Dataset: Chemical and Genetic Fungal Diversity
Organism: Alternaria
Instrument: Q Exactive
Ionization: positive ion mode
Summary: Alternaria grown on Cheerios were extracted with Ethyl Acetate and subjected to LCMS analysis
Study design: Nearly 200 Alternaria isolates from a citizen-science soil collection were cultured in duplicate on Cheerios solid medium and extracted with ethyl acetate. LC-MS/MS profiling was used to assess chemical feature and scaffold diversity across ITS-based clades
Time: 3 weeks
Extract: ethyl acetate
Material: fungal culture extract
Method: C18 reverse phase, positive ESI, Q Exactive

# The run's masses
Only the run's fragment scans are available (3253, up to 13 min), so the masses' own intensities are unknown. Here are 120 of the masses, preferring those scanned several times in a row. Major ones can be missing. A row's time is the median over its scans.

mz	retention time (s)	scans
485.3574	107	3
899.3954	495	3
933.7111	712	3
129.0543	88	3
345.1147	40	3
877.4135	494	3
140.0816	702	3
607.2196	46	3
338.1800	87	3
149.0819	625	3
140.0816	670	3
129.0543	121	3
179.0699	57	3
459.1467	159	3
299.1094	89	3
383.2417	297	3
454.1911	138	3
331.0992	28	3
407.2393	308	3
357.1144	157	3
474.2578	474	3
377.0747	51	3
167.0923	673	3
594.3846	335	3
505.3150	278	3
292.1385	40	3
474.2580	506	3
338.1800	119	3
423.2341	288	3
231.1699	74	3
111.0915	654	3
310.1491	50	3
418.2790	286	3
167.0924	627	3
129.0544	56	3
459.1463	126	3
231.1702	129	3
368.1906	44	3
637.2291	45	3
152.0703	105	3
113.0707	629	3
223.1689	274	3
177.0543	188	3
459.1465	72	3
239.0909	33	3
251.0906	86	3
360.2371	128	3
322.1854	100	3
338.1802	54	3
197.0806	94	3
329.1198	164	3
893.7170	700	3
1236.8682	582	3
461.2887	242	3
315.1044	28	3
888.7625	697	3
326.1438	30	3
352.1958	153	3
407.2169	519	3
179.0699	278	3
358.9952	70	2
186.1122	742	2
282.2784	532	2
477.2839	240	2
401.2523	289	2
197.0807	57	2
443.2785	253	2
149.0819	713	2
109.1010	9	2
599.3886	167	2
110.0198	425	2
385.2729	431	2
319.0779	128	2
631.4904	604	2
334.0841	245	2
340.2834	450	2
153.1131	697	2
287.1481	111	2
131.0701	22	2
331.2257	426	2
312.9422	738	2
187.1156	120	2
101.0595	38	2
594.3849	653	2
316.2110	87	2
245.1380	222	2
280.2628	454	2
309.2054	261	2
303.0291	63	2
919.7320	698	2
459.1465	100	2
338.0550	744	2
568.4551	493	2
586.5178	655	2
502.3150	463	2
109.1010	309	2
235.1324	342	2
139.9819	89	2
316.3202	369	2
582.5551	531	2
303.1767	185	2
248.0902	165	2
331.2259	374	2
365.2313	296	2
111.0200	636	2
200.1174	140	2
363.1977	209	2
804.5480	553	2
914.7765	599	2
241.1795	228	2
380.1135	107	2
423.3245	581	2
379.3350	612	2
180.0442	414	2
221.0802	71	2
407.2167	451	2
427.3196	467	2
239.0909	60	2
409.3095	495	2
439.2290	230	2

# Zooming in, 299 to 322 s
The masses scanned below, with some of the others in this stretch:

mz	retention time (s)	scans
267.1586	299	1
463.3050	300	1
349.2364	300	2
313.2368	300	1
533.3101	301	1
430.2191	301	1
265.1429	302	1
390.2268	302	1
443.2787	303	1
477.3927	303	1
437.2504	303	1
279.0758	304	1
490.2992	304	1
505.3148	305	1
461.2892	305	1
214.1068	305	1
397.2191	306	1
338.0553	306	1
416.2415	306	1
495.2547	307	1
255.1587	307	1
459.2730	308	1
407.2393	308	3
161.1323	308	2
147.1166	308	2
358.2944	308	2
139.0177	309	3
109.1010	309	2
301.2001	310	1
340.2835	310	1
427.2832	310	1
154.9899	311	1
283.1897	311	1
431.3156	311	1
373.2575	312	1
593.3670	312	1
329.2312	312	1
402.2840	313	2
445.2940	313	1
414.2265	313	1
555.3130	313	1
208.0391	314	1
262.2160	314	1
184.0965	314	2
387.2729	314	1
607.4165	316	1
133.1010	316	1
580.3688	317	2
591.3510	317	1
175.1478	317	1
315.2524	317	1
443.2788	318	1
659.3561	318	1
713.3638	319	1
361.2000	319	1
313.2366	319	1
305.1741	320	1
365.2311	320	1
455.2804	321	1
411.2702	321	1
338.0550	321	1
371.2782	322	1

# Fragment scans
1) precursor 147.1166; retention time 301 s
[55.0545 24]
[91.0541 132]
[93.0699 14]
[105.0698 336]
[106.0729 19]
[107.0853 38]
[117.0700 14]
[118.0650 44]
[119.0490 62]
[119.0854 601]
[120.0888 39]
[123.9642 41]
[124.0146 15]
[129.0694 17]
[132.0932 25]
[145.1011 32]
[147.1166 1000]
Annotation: Composition C11H15+; not identified further.
Annotated peaks:
- 55.0545 C4H7+ (C7H8 lost)
- 91.0541 C7H7+ (C4H8 lost)
- 105.0698 C8H9+ (C3H6 lost)
- 107.0853 C8H11+ (C3H4 lost)
- 119.0854 C9H11+ (C2H4 lost)
- 147.1166 precursor

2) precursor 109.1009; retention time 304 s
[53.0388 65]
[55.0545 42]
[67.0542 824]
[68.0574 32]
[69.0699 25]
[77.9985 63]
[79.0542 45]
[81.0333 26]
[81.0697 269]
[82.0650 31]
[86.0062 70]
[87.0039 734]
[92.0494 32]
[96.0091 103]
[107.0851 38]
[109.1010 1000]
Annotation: Composition C8H13+; not identified further.
Annotated peaks:
- 53.0388 C4H5+ (C4H8 lost)
- 55.0545 C4H7+ (C4H6 lost)
- 67.0542 C5H7+ (C3H6 lost)
- 79.0542 C6H7+ (C2H6 lost)
- 81.0697 C6H9+ (C2H4 lost)
- 109.1010 precursor

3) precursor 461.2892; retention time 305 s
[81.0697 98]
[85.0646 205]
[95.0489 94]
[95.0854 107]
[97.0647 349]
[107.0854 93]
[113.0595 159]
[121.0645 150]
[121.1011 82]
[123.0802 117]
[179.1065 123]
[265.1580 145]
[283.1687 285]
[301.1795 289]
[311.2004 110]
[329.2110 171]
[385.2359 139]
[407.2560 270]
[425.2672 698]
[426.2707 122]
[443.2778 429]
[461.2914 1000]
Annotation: Composition C27H41O6+; not identified further.
Annotated peaks:
- 81.0697 C6H9+
- 85.0646 C5H9O+
- 95.0489 C6H7O+
- 95.0854 C7H11+
- 97.0647 C6H9O+
- 107.0854 C8H11+
- 113.0595 C6H9O2+
- 121.0645 C8H9O+
- 123.0802 C8H11O+
- 179.1065 C11H15O2+
- 283.1687 C19H23O2+
- 301.1795 C19H25O3+
- 311.2004 C21H27O2+
- 329.2110 C21H29O3+
- 385.2359 C24H33O4+ (C3H8O2 lost)
- 407.2560 C27H35O3+ (3 H2O lost)
- 425.2672 C27H37O4+ (2 H2O lost)
- 443.2778 C27H39O5+ (H2O lost)
- 461.2914 precursor

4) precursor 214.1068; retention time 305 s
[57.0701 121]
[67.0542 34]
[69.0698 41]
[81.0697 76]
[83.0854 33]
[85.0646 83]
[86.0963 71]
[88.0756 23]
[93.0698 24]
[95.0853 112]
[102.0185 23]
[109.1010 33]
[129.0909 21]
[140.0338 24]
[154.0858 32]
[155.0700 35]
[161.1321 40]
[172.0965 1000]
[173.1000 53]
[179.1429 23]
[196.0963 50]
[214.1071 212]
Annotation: Composition C10H16NO4+; not identified further. Possibly formed in the source.
Annotated peaks:
- 57.0701 C4H9+
- 69.0698 C5H9+
- 81.0697 C6H9+
- 85.0646 C5H9O+
- 86.0963 C5H12N+
- 95.0853 C7H11+
- 172.0965 C8H14NO3+ (C2H2O lost)
- 196.0963 C10H14NO3+ (H2O lost)
- 214.1071 precursor

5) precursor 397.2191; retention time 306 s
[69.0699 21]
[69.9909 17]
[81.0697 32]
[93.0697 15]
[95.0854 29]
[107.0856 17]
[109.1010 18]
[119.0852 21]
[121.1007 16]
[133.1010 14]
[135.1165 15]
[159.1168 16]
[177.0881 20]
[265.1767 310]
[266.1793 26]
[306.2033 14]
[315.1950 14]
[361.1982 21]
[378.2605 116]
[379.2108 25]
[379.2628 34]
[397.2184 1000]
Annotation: Ion formula probably C19H34NaO7+. Another ion of the same compound would help confirm this.
Annotated peaks:
- 69.0699 C5H9+
- 81.0697 C6H9+
- 93.0697 C7H9+
- 95.0854 C7H11+
- 107.0856 C8H11+
- 109.1010 C8H13+
- 119.0852 C9H11+
- 133.1010 C10H13+
- 135.1165 C10H15+
- 159.1168 C12H15+
- 177.0881 C9H14NaO2+
- 265.1767 C14H26NaO3+
- 397.2184 precursor

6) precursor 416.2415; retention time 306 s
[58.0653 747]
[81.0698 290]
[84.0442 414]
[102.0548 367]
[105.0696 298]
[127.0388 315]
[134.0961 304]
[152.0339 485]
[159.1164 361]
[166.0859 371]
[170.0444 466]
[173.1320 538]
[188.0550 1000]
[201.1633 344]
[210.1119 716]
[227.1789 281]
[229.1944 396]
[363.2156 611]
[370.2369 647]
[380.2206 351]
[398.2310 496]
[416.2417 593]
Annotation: Likely formula C24H33NO5 ([M+H]+, ion C24H34NO5+).
Annotated peaks:
- 58.0653 C3H8N+
- 81.0698 C6H9+
- 84.0442 C4H6NO+
- 102.0548 C4H8NO2+
- 105.0696 C8H9+
- 127.0388 C6H7O3+
- 134.0961 C9H12N+
- 152.0339 C7H6NO3+
- 159.1164 C12H15+
- 166.0859 C9H12NO2+
- 170.0444 C7H8NO4+
- 173.1320 C13H17+
- 188.0550 C7H10NO5+
- 201.1633 C15H21+
- 210.1119 C11H16NO3+
- 227.1789 C17H23+
- 229.1944 C17H25+
- 363.2156 C21H31O5+ (C3H3N lost)
- 370.2369 C23H32NO3+ (CH2O2 lost)
- 380.2206 C24H30NO3+ (2 H2O lost)
- 398.2310 C24H32NO4+ (H2O lost)
- 416.2417 precursor

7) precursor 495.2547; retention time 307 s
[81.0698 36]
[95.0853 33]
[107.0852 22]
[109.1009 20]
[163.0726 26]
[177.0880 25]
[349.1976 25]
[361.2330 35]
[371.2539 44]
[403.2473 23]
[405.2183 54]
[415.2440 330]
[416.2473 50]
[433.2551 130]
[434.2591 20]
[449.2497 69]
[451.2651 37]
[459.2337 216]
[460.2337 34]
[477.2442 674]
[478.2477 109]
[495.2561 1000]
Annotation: Mass differences fit H2O to 477.2442, 2 H2O to 459.2337, CH2O2 to 449.2497. Tentative formulas, best first: C24H40NaO9+, score 0.70. If right, neutral C24H40O9, [M+Na]+. If C24H40NaO9+: fragment formulas: 477.2442 C24H38NaO8+, 451.2651 C23H40NaO7+, 449.2497 C23H38NaO7+, 433.2551 C23H38NaO6+, 415.2440 C23H36NaO5+, 371.2539 C22H36NaO3+, 361.2330 C20H34NaO4+, 95.0853 C7H11+, 81.0698 C6H9+.

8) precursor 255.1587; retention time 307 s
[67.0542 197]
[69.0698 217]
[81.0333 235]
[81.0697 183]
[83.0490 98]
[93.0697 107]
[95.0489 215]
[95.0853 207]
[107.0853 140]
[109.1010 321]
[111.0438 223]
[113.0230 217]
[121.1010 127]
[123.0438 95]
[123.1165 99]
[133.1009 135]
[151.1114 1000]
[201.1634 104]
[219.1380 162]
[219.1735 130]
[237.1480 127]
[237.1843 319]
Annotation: A weak lead: FA 14:3;O2, C14H22O4, [M+H]+.
Annotated peaks:
- 67.0542 C5H7+
- 69.0698 C5H9+
- 81.0333 C5H5O+
- 81.0697 C6H9+
- 83.0490 C5H7O+
- 93.0697 C7H9+
- 95.0489 C6H7O+
- 95.0853 C7H11+
- 107.0853 C8H11+
- 109.1010 C8H13+
- 111.0438 C6H7O2+
- 113.0230 C5H5O3+
- 123.0438 C7H7O2+
- 123.1165 C9H15+
- 133.1009 C10H13+
- 151.1114 C10H15O+
- 219.1380 C14H19O2+ (2 H2O lost)
- 237.1480 C14H21O3+ (H2O lost)

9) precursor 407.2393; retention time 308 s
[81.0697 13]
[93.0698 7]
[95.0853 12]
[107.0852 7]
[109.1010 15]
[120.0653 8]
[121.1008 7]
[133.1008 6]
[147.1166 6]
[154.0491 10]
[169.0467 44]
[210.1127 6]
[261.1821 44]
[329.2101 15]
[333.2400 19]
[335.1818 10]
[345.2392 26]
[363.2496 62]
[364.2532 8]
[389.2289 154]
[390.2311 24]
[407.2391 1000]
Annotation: Likely formula C21H36O6 ([M+Na]+, ion C21H36NaO6+).
Annotated peaks:
- 81.0697 C6H9+
- 93.0698 C7H9+
- 95.0853 C7H11+
- 107.0852 C8H11+
- 109.1010 C8H13+
- 133.1008 C10H13+
- 169.0467 C6H10NaO4+
- 261.1821 C15H26NaO2+
- 329.2101 C21H29O3+
- 333.2400 C19H34NaO3+ (C2H2O3 lost)
- 335.1818 C17H28NaO5+ (C4H8O lost)
- 345.2392 C20H34NaO3+ (CH2O3 lost)
- 363.2496 C20H36NaO4+ (CO2 lost)
- 389.2289 C21H34NaO5+ (H2O lost)
- 407.2391 precursor

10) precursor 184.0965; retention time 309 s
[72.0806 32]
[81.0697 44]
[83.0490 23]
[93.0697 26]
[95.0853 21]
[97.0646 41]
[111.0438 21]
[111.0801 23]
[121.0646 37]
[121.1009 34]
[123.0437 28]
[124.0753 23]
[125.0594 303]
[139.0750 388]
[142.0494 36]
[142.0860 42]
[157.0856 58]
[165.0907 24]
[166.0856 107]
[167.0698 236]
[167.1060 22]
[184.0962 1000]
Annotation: Likely formula C9H13NO3 ([M+H]+, ion C9H14NO3+).
Candidates for C9H13NO3 [M+H]+, with the chance of each:
- 3-Aipta, CC(=O)C1=C(O)C(C(C)C)NC1=O (0.15)
- something else (0.85)
Annotated peaks:
- 72.0806 C4H10N+
- 81.0697 C6H9+
- 83.0490 C5H7O+
- 93.0697 C7H9+ (C2H5NO3 lost)
- 95.0853 C7H11+ (C2H3NO3 lost)
- 97.0646 C6H9O+ (C3H5NO2 lost)
- 111.0438 C6H7O2+ (C3H7NO lost)
- 111.0801 C7H11O+ (C2H3NO2 lost)
- 121.0646 C8H9O+ (CH5NO2 lost)
- 123.0437 C7H7O2+ (C2H7NO lost)
- 124.0753 C7H10NO+ (C2H4O2 lost)
- 125.0594 C7H9O2+ (C2H5NO lost)
- 139.0750 C8H11O2+ (CH3NO lost)
- 142.0494 C6H8NO3+ (C3H6 lost)
- 142.0860 C7H12NO2+ (C2H2O lost)
- 157.0856 C8H13O3+ (HCN lost)
- 166.0856 C9H12NO2+ (H2O lost)
- 167.0698 C9H11O3+ (NH3 lost)
- 184.0962 precursor

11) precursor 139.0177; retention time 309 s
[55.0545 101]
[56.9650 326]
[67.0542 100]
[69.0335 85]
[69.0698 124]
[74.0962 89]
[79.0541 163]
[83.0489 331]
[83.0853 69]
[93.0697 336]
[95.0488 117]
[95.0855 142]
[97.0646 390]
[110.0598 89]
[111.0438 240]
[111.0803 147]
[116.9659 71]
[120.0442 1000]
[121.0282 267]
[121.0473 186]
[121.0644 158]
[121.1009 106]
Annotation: Reads as calcium adduct ion (CaC4H7N2O+). A better scan would help confirm this.

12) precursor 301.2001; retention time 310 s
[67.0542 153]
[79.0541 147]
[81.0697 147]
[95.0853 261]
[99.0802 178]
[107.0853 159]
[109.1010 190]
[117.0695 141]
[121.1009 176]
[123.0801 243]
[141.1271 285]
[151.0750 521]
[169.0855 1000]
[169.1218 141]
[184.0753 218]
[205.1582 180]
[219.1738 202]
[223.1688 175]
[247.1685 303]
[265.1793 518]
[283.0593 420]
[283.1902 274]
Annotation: Composition C16H29O5+; not identified further.
Annotated peaks:
- 67.0542 C5H7+
- 79.0541 C6H7+
- 81.0697 C6H9+
- 95.0853 C7H11+
- 99.0802 C6H11O+
- 107.0853 C8H11+
- 109.1010 C8H13+
- 117.0695 C9H9+
- 123.0801 C8H11O+
- 141.1271 C9H17O+
- 151.0750 C9H11O2+
- 169.0855 C9H13O3+
- 169.1218 C10H17O2+
- 205.1582 C14H21O+
- 219.1738 C15H23O+
- 223.1688 C14H23O2+ (C2H6O3 lost)
- 247.1685 C16H23O2+ (3 H2O lost)
- 265.1793 C16H25O3+ (2 H2O lost)
- 283.1902 C16H27O4+ (H2O lost)

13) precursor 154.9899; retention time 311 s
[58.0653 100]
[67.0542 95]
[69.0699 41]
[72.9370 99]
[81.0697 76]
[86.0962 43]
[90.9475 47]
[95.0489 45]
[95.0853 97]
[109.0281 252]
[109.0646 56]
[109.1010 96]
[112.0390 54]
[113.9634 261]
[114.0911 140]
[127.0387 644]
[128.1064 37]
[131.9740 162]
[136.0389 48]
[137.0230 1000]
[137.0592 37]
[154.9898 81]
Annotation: Reads as iron adduct ion (FeC4H7N2O+). A better scan would help confirm this.

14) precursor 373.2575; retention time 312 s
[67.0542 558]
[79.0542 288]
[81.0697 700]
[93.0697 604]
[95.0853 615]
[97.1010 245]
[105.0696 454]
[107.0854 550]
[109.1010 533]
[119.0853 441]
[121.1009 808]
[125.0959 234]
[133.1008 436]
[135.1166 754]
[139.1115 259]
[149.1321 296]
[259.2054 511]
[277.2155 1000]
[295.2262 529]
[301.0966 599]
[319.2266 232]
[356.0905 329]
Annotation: Likely formula C20H36O6 ([M+H]+, ion C20H37O6+).
Annotated peaks:
- 67.0542 C5H7+
- 79.0542 C6H7+
- 81.0697 C6H9+
- 93.0697 C7H9+
- 95.0853 C7H11+
- 97.1010 C7H13+
- 105.0696 C8H9+
- 107.0854 C8H11+
- 109.1010 C8H13+
- 119.0853 C9H11+
- 125.0959 C8H13O+
- 133.1008 C10H13+
- 135.1166 C10H15+
- 139.1115 C9H15O+
- 149.1321 C11H17+
- 259.2054 C18H27O+
- 277.2155 C18H29O2+
- 295.2262 C18H31O3+ (C2H6O3 lost)
- 319.2266 C20H31O3+ (3 H2O lost)

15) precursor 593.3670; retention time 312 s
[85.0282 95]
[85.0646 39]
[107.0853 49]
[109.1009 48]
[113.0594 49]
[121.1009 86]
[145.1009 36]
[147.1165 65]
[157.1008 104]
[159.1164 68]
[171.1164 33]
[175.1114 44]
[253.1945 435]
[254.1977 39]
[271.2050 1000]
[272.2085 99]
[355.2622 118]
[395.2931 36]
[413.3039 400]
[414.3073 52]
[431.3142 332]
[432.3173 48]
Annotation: Tentatively CC1C2C(CC3C4CC=C5CC(O)CCC5(C)C4CCC32C)OC12CCC(C)(COC1OC(CO)C(O)C(O)C1O)O2 or a related isomer (C33H52O9, [M+H]+). Likely class: Steroids and steroid derivatives.
Annotated peaks:
- 85.0282 C4H5O2+
- 107.0853 C8H11+
- 109.1009 C8H13+
- 113.0594 C6H9O2+
- 147.1165 C11H15+
- 157.1008 C12H13+
- 159.1164 C12H15+
- 175.1114 C12H15O+
- 253.1945 C19H25+
- 271.2050 C19H27O+
- 355.2622 C24H35O2+
- 413.3039 C27H41O3+
- 431.3142 C27H43O4+

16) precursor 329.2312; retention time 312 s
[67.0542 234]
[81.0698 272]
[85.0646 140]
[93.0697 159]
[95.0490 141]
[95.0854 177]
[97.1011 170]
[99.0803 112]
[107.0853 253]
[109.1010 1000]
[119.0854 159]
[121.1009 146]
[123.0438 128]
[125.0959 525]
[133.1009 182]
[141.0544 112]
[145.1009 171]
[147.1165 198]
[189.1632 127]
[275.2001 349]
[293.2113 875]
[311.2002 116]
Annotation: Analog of FA 18:2;O; mass difference +31.9898, +O2. That gives C18H32O5 ([M+H]+). Treat the relationship as a lead only.
Annotated peaks:
- 67.0542 C5H7+
- 81.0698 C6H9+
- 85.0646 C5H9O+
- 93.0697 C7H9+
- 95.0854 C7H11+
- 97.1011 C7H13+
- 99.0803 C6H11O+
- 107.0853 C8H11+
- 109.1010 C8H13+
- 119.0854 C9H11+
- 123.0438 C7H7O2+
- 125.0959 C8H13O+
- 133.1009 C10H13+
- 145.1009 C11H13+
- 147.1165 C11H15+
- 275.2001 C18H27O2+ (3 H2O lost)
- 293.2113 C18H29O3+ (2 H2O lost)

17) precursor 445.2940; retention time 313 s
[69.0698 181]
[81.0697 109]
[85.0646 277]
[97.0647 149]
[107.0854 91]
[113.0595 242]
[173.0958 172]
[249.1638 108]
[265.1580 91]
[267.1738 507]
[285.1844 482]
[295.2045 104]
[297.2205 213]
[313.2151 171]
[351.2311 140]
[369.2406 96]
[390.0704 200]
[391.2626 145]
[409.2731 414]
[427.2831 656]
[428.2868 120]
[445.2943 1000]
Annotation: Composition C27H41O5+; not identified further.
Annotated peaks:
- 69.0698 C5H9+
- 81.0697 C6H9+
- 85.0646 C5H9O+
- 97.0647 C6H9O+
- 107.0854 C8H11+
- 113.0595 C6H9O2+
- 173.0958 C12H13O+
- 267.1738 C19H23O+
- 285.1844 C19H25O2+
- 295.2045 C21H27O+
- 297.2205 C21H29O+
- 313.2151 C21H29O2+
- 351.2311 C24H31O2+
- 369.2406 C24H33O3+ (C3H8O2 lost)
- 391.2626 C27H35O2+ (3 H2O lost)
- 409.2731 C27H37O3+ (2 H2O lost)
- 427.2831 C27H39O4+ (H2O lost)
- 445.2943 precursor

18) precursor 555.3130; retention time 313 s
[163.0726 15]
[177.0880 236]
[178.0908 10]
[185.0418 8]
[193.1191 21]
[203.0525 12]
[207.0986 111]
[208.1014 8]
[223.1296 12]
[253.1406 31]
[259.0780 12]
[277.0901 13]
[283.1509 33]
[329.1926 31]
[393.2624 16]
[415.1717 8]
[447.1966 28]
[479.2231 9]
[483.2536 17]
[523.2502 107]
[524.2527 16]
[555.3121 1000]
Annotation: Likely formula C27H48O10 ([M+Na]+, ion C27H48NaO10+). A better scan would help confirm this.
Annotated peaks:
- 163.0726 C8H12NaO2+
- 177.0880 C9H14NaO2+
- 193.1191 C10H18NaO2+
- 203.0525 C6H12NaO6+
- 207.0986 C10H16NaO3+
- 223.1296 C11H20NaO3+
- 253.1406 C12H22NaO4+
- 259.0780 C9H16NaO7+
- 283.1509 C13H24NaO5+
- 329.1926 C15H30NaO6+
- 393.2624 C23H37O5+
- 555.3121 precursor

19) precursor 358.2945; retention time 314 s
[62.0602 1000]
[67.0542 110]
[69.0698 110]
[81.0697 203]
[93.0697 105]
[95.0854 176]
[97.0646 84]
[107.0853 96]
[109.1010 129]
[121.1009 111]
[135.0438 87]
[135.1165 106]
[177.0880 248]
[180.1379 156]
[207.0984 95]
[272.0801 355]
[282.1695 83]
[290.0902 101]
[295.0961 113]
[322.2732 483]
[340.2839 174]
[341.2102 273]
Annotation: Composition C20H40NO4+; not identified further. Likely class: Organonitrogen compounds.
Annotated peaks:
- 62.0602 C2H8NO+
- 67.0542 C5H7+
- 69.0698 C5H9+
- 81.0697 C6H9+
- 93.0697 C7H9+
- 95.0854 C7H11+
- 97.0646 C6H9O+
- 107.0853 C8H11+
- 109.1010 C8H13+
- 135.0438 C8H7O2+
- 135.1165 C10H15+
- 180.1379 C11H18NO+
- 322.2732 C20H36NO2+ (2 H2O lost)
- 340.2839 C20H38NO3+ (H2O lost)

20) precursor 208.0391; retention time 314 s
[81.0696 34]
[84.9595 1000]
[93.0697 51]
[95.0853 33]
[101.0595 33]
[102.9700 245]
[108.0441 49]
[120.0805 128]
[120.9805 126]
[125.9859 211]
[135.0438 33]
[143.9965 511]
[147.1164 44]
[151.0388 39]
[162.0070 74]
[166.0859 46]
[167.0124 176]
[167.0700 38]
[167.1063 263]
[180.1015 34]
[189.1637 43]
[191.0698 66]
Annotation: Reads as calcium adduct ion (CaC7H10N3O2+).

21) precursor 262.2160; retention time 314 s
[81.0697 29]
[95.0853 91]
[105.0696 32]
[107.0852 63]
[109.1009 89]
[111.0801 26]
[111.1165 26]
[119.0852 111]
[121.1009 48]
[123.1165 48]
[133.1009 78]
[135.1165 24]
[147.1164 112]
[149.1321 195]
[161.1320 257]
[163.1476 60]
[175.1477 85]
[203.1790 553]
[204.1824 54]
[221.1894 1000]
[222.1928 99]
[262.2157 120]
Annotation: Composition C17H28NO+; not identified further.
Annotated peaks:
- 95.0853 C7H11+
- 107.0852 C8H11+
- 109.1009 C8H13+
- 119.0852 C9H11+
- 123.1165 C9H15+
- 133.1009 C10H13+
- 147.1164 C11H15+
- 149.1321 C11H17+
- 161.1320 C12H17+
- 163.1476 C12H19+ (C5H9NO lost)
- 175.1477 C13H19+ (C4H9NO lost)
- 203.1790 C15H23+ (C2H5NO lost)
- 221.1894 C15H25O+ (C2H3N lost)
- 262.2157 precursor

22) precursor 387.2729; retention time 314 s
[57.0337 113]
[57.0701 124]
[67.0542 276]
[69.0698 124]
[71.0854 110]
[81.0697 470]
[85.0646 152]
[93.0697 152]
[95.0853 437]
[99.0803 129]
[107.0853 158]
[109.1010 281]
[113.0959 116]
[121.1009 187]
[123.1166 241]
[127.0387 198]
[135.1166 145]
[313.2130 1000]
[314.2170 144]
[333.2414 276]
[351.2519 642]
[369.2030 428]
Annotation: Likely formula C21H38O6 ([M+H]+, ion C21H39O6+).
Annotated peaks:
- 57.0337 C3H5O+
- 57.0701 C4H9+
- 67.0542 C5H7+
- 69.0698 C5H9+
- 71.0854 C5H11+
- 81.0697 C6H9+
- 85.0646 C5H9O+
- 93.0697 C7H9+
- 95.0853 C7H11+
- 99.0803 C6H11O+
- 107.0853 C8H11+
- 109.1010 C8H13+
- 113.0959 C7H13O+
- 123.1166 C9H15+
- 127.0387 C6H7O3+
- 135.1166 C10H15+
- 333.2414 C21H33O3+ (3 H2O lost)
- 351.2519 C21H35O4+ (2 H2O lost)

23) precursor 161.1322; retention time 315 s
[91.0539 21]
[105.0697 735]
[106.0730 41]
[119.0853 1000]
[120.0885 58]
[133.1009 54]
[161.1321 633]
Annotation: Composition C12H17+; not identified further. Likely class: Benzene and substituted derivatives.
Candidates, with the chance of each:
- 1-[4-(2-methylpropyl)phenyl]ethan-1-ol, CC(C)Cc1ccc(C(C)O)cc1 as [M+H-H2O]+ (0.20)
- 1-ethenyl-4-(2-methylpropyl)benzene, C=Cc1ccc(CC(C)C)cc1 as [M+H]+ (0.03)
- something else (0.77)
Annotated peaks:
- 105.0697 C8H9+ (C4H8 lost)
- 119.0853 C9H11+ (C3H6 lost)
- 133.1009 C10H13+ (C2H4 lost)
- 161.1321 precursor

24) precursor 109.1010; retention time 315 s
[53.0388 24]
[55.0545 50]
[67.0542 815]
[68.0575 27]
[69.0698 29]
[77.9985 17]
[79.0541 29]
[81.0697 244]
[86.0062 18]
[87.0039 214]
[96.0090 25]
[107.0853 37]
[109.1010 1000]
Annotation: Composition C8H13+; not identified further.
Annotated peaks:
- 55.0545 C4H7+ (C4H6 lost)
- 67.0542 C5H7+ (C3H6 lost)
- 81.0697 C6H9+ (C2H4 lost)
- 109.1010 precursor

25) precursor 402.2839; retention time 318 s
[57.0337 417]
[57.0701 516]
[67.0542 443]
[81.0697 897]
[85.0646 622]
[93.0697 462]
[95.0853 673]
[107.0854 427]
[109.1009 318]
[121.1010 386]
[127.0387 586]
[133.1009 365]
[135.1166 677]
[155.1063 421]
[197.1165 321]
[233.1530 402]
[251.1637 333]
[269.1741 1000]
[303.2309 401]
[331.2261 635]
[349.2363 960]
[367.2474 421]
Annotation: Comes out with scan 9, and the two masses fit one molecule, C21H36O6, as [M+Na]+ there and [M+NH4]+ here. The ion is then C21H40NO6+.
Candidates for C21H36O6 [M+NH4]+, with the chance of each:
- CCC1OC(=O)C(C)C(=O)C(C)C(O)C(C)CC(C)C(=O)C(C)C(O)C1C (0.15)
- CCCC1OC(=O)C(C)C(O)C(C)C(=O)C(C)CCC(=O)C(C)C(O)C1C (0.06)
- something else (0.79)
Annotated peaks:
- 57.0337 C3H5O+
- 57.0701 C4H9+
- 67.0542 C5H7+
- 81.0697 C6H9+
- 85.0646 C5H9O+
- 93.0697 C7H9+
- 95.0853 C7H11+
- 107.0854 C8H11+
- 109.1009 C8H13+
- 127.0387 C6H7O3+
- 133.1009 C10H13+
- 135.1166 C10H15+
- 155.1063 C9H15O2+
- 197.1165 C11H17O3+
- 269.1741 C15H25O4+
- 303.2309 C20H31O2+
- 331.2261 C21H31O3+
- 349.2363 C21H33O4+ (2 H2O + NH3 lost)
- 367.2474 C21H35O5+ (H2O + NH3 lost)

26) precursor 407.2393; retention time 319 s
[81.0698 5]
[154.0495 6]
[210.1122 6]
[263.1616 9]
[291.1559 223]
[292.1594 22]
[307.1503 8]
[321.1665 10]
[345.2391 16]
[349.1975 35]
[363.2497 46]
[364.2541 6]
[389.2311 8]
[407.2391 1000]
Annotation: Likely formula C21H36O6 ([M+Na]+, ion C21H36NaO6+).
Candidates for C21H36O6 [M+Na]+, with the chance of each:
- CCC1OC(=O)C(C)C(=O)C(C)C(O)C(C)CC(C)C(=O)C(C)C(O)C1C (0.45)
- something else (0.55)
Annotated peaks:
- 291.1559 C15H24NaO4+
- 321.1665 C16H26NaO5+ (C5H10O lost)
- 345.2391 C20H34NaO3+ (CH2O3 lost)
- 349.1975 C18H30NaO5+ (C3H6O lost)
- 363.2497 C20H36NaO4+ (CO2 lost)
- 407.2391 precursor

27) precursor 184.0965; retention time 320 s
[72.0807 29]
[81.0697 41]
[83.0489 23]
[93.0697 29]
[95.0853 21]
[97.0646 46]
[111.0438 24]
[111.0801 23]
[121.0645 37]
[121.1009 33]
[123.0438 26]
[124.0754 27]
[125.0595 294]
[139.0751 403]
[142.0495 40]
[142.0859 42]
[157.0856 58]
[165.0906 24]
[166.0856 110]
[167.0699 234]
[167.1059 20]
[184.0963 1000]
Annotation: Likely formula C9H13NO3 ([M+H]+, ion C9H14NO3+).
Candidates for C9H13NO3 [M+H]+, with the chance of each:
- 3-Aipta, CC(=O)C1=C(O)C(C(C)C)NC1=O (0.15)
- something else (0.85)
Annotated peaks:
- 72.0807 C4H10N+
- 81.0697 C6H9+
- 83.0489 C5H7O+
- 93.0697 C7H9+ (C2H5NO3 lost)
- 95.0853 C7H11+ (C2H3NO3 lost)
- 97.0646 C6H9O+ (C3H5NO2 lost)
- 111.0438 C6H7O2+ (C3H7NO lost)
- 111.0801 C7H11O+ (C2H3NO2 lost)
- 121.0645 C8H9O+ (CH5NO2 lost)
- 123.0438 C7H7O2+ (C2H7NO lost)
- 124.0754 C7H10NO+ (C2H4O2 lost)
- 125.0595 C7H9O2+ (C2H5NO lost)
- 139.0751 C8H11O2+ (CH3NO lost)
- 142.0495 C6H8NO3+ (C3H6 lost)
- 142.0859 C7H12NO2+ (C2H2O lost)
- 157.0856 C8H13O3+ (HCN lost)
- 166.0856 C9H12NO2+ (H2O lost)
- 167.0699 C9H11O3+ (NH3 lost)
- 184.0963 precursor

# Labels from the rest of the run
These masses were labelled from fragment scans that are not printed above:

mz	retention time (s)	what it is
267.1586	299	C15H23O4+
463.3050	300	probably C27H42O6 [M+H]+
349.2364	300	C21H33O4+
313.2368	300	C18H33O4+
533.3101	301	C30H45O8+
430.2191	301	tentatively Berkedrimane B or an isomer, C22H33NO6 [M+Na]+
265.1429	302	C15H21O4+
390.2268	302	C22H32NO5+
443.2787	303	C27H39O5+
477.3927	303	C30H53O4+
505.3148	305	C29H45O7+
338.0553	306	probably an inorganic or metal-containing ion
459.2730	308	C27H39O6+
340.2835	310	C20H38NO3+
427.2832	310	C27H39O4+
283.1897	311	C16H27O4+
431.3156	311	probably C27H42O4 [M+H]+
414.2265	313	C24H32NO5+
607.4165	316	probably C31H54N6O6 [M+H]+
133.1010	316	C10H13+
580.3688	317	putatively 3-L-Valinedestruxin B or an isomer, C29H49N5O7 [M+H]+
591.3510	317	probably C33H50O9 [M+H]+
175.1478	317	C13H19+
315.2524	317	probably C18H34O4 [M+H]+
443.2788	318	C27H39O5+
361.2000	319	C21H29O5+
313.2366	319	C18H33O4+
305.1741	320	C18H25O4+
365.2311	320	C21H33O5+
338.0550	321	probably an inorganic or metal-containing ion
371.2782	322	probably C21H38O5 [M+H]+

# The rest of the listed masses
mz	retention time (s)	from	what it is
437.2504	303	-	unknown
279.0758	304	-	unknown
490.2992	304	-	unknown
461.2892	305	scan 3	C27H41O6+
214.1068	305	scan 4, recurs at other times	C10H16NO4+ (perhaps background, or a peak's tail)
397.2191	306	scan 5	tentatively C19H34NaO7+
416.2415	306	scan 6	probably C24H33NO5 [M+H]+
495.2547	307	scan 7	unknown
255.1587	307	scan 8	tentatively FA 14:3;O2, C14H22O4 [M+H]+
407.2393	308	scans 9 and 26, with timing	probably [M+Na]+ of the molecule that gives 402.2840 (C21H36O6)
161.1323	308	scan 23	C12H17+
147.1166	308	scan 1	C11H15+
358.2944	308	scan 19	C20H40NO4+
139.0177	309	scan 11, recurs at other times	probably a calcium adduct ion (perhaps background, or a peak's tail)
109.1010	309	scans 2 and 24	C8H13+
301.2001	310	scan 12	C16H29O5+
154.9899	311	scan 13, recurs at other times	probably an iron adduct ion (perhaps background, or a peak's tail)
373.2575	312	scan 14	probably C20H36O6 [M+H]+
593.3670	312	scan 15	tentatively CC1C2C(CC3C4CC=C5CC(O)CCC5(C)C4CCC32C)OC12CCC(C)(COC1OC(CO)C(O)C(O)C1O)O2 or an isomer, C33H52O9 [M+H]+
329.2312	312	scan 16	probably C18H32O5 [M+H]+
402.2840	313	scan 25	probably C21H36O6 [M+NH4]+
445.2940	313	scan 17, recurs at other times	C27H41O5+ (perhaps background, or a peak's tail)
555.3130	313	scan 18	probably C27H48O10 [M+Na]+
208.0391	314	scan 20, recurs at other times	probably a calcium adduct ion (perhaps background, or a peak's tail)
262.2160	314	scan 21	C17H28NO+
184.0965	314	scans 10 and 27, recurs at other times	probably C9H13NO3 [M+H]+ (perhaps background, or a peak's tail)
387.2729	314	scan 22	probably C21H38O6 [M+H]+
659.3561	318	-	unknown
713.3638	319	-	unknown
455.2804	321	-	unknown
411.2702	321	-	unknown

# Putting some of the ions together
- At 313 s, 2 masses probably come from one molecule, C21H36O6: 402.2840 [M+NH4]+ and 407.2393 [M+Na]+.